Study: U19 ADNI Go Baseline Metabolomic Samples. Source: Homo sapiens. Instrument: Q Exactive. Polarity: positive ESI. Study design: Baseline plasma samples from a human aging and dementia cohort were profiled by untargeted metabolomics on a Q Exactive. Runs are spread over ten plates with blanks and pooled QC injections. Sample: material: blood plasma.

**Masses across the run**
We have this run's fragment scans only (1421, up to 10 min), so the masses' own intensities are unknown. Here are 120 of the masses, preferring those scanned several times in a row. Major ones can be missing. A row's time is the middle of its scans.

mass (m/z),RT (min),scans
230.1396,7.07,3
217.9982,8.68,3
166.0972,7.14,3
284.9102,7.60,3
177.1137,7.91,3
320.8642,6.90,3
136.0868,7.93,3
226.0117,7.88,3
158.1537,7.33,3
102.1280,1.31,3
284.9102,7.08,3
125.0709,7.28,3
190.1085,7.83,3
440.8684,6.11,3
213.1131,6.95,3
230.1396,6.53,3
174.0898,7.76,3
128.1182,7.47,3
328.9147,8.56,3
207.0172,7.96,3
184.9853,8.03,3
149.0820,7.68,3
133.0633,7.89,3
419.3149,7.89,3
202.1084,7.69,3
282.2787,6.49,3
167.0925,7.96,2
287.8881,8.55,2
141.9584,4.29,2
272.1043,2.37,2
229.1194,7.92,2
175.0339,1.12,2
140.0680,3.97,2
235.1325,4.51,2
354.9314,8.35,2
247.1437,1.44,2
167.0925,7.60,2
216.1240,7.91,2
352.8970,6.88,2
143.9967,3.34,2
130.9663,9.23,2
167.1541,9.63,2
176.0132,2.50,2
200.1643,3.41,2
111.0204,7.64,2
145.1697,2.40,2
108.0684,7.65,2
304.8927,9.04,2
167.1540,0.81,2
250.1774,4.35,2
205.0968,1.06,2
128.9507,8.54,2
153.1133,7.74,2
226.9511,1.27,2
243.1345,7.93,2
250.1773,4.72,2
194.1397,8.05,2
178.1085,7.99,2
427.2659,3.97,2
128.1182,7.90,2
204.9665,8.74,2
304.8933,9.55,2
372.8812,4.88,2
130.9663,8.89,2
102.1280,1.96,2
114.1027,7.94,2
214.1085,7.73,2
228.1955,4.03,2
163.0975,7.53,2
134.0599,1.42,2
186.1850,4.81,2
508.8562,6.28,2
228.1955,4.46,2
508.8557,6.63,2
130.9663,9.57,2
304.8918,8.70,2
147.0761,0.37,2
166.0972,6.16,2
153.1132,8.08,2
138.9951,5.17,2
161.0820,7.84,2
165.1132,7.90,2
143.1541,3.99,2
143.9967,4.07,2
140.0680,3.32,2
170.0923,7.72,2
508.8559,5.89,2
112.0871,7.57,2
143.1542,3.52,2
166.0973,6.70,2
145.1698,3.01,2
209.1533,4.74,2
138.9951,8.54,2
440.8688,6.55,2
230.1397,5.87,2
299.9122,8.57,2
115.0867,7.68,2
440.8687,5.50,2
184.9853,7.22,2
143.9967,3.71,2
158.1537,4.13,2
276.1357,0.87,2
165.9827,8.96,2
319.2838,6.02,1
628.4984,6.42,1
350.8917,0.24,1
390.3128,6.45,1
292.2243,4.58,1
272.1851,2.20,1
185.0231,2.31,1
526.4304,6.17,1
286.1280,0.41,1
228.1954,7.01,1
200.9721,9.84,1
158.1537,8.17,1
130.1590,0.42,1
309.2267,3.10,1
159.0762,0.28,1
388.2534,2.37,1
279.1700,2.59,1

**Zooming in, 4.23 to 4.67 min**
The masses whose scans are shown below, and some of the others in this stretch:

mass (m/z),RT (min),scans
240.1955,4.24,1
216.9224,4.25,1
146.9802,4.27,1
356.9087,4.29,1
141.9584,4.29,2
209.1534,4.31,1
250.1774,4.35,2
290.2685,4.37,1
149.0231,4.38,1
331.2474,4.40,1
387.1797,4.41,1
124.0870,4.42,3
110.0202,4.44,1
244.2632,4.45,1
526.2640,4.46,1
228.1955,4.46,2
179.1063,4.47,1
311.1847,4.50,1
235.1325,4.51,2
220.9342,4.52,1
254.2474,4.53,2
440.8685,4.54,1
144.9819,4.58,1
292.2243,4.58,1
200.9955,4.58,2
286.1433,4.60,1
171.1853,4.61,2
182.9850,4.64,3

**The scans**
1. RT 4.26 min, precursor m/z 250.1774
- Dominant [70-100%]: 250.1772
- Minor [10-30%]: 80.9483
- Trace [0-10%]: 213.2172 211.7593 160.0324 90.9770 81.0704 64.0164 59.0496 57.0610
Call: Ion formula C13H25NNaO2+; adduct and structure open. Another ion of the same compound would help confirm this.

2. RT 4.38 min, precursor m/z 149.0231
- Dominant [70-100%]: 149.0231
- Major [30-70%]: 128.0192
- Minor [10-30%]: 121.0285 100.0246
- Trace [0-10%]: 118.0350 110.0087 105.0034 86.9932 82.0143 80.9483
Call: Ion formula C8H5O3+; adduct and structure open.

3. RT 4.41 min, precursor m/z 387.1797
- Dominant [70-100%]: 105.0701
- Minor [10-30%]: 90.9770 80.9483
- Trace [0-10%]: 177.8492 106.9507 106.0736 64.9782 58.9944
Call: Best ion formula, uncertain: C22H27O6+.
Candidates for C22H26O6 [M+H]+, with the chance of each: Cc1ccc(C2OC3COC(c4ccc(C)cc4)OC3C(C(O)CO)O2)cc1 (43%); something else (57%)
Fragment ions: 105.0701 = C8H9+

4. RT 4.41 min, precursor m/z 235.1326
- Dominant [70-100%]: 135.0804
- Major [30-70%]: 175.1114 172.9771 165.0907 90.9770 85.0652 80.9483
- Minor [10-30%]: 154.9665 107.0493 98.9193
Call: Ion C14H19O3+, likely [M+H]+ of C14H18O3; structure open.
Fragment ions: 85.0652 = C5H9O+ (loss of C9H10O2); 107.0493 = C7H7O+ (loss of C7H12O2); 135.0804 = C9H11O+ (loss of C5H8O2); 165.0907 = C10H13O2+ (loss of C4H6O); 175.1114 = C12H15O+ (loss of C2H4O2)

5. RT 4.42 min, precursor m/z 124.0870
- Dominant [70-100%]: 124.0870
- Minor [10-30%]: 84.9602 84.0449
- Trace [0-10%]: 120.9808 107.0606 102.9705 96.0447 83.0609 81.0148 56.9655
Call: Best ion formula, uncertain: C6H10N3+. The call may need more than this one scan.

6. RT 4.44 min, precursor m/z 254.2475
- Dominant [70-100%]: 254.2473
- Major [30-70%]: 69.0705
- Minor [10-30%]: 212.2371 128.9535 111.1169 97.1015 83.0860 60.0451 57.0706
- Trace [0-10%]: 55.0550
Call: Ion C16H32NO+, likely [M+H]+ of C16H31NO; structure open.
Fragment ions: 55.0550 = C4H7+ (loss of C12H25NO); 57.0706 = C4H9+ (loss of C12H23NO); 60.0451 = C2H6NO+ (loss of C14H26); 69.0705 = C5H9+ (loss of C11H23NO); 83.0860 = C6H11+ (loss of C10H21NO); 97.1015 = C7H13+ (loss of C9H19NO); 111.1169 = C8H15+ (loss of C8H17NO); 212.2371 = C14H30N+ (loss of C2H2O); 254.2473 = C16H32NO+ precursor

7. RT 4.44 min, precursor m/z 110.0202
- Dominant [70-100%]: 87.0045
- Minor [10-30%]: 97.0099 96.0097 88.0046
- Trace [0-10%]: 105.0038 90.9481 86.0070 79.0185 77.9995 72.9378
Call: Likely inorganic or metal-containing ion. A better scan would help confirm this.

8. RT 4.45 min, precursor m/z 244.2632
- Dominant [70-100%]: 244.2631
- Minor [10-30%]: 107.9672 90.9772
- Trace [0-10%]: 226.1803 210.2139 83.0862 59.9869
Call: Ion formula C15H34NO+; adduct and structure open. A better scan would help confirm this.

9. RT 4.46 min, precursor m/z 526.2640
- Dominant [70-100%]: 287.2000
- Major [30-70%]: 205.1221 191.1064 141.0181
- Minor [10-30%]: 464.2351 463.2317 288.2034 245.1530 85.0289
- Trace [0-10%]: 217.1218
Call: Ion C26H40NO10+, likely [M+NH4]+ of C26H36O10; structure open. Likely class: Prenol lipids.
Fragment ions: 85.0289 = C4H5O2+; 141.0181 = C6H5O4+; 191.1064 = C12H15O2+; 205.1221 = C13H17O2+; 217.1218 = C14H17O2+; 245.1530 = C16H21O2+; 287.2000 = C19H27O2+; 463.2317 = C25H35O8+ (loss of CH5NO2)

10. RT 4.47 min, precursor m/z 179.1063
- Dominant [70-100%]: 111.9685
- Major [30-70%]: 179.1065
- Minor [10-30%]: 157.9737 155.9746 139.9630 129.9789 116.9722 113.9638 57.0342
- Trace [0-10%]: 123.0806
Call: Ion formula C11H15O2+; adduct and structure open. A better scan would help confirm this. Much of the strong signal is not assigned to this ion.

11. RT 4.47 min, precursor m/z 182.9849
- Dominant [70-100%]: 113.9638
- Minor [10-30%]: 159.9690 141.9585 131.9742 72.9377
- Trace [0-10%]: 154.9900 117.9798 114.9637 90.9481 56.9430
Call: Likely inorganic or metal-containing ion.

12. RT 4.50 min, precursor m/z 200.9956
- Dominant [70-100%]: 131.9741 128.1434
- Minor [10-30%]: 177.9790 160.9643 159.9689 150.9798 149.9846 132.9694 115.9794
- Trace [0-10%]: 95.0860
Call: Likely inorganic or metal-containing ion.

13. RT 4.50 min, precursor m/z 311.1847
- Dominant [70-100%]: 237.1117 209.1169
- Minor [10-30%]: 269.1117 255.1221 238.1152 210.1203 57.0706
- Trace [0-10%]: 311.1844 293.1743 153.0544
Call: Ion C17H27O5+, likely [M+H]+ of C17H26O5; structure open.
Fragment ions: 57.0706 = C4H9+; 153.0544 = C8H9O3+ (loss of C9H18O2); 209.1169 = C12H17O3+ (loss of C5H10O2); 237.1117 = C13H17O4+ (loss of C4H10O); 255.1221 = C13H19O5+ (loss of C4H8); 293.1743 = C17H25O4+ (loss of H2O); 311.1844 = C17H27O5+ precursor

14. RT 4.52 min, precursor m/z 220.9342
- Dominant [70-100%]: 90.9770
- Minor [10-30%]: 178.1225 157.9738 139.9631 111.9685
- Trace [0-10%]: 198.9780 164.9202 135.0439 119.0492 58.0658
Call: Likely inorganic or metal-containing ion.

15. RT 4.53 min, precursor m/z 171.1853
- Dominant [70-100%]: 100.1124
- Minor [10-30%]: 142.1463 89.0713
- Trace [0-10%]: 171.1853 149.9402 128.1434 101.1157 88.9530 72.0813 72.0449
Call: Ion C10H23N2+, likely [M+H]+ of C10H22N2; structure open.
Candidates for C10H22N2 [M+H]+, with the chance of each: N,N,N',N'-tetraethylethene-1,2-diamine, CCN(C=CN(CC)CC)CC (17%); something else (83%)
Fragment ions: 72.0813 = C4H10N+ (loss of C6H13N); 100.1124 = C6H14N+ (loss of C4H9N); 128.1434 = C8H18N+ (loss of C2H5N); 171.1853 = C10H23N2+ precursor

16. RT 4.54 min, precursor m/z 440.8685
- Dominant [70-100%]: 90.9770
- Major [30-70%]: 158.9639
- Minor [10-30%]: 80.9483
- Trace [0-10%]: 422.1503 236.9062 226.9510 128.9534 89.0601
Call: Likely inorganic or metal-containing ion.

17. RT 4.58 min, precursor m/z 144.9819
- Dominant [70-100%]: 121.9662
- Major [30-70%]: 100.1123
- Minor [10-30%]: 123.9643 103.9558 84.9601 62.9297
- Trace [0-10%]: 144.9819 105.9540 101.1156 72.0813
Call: Likely inorganic or metal-containing ion.

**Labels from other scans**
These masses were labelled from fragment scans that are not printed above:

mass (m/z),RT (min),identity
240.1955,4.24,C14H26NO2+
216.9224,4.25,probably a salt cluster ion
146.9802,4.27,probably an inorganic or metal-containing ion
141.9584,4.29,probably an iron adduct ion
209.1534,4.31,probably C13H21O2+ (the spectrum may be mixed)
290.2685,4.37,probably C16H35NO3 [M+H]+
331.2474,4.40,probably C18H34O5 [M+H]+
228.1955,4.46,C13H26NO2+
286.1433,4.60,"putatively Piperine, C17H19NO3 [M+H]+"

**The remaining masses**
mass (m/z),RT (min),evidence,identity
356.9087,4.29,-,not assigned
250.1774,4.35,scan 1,probably C13H25NNaO2+
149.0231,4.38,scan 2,probably C8H5O3+
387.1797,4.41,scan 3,tentatively C22H27O6+
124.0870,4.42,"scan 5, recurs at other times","tentatively C6H10N3+ (perhaps background, or a peak's tail)"
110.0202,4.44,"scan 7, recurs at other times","probably an inorganic or metal-containing ion (perhaps background, or a peak's tail)"
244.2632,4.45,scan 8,probably C15H34NO+
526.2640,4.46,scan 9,probably C26H36O10 [M+NH4]+
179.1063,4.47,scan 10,probably C11H15O2+ (the spectrum may be mixed)
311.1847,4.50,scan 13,probably C17H26O5 [M+H]+
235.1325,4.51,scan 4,probably C14H18O3 [M+H]+
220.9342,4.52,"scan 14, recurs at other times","probably an inorganic or metal-containing ion (perhaps background, or a peak's tail)"
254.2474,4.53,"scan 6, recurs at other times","probably C16H31NO [M+H]+ (perhaps background, or a peak's tail)"
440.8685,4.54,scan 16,probably an inorganic or metal-containing ion
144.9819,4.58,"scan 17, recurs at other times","probably an inorganic or metal-containing ion (perhaps background, or a peak's tail)"
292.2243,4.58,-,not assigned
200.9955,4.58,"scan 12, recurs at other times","probably an inorganic or metal-containing ion (perhaps background, or a peak's tail)"
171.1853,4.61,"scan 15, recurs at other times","probably C10H22N2 [M+H]+ (perhaps background, or a peak's tail)"
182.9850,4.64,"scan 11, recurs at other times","probably an inorganic or metal-containing ion (perhaps background, or a peak's tail)"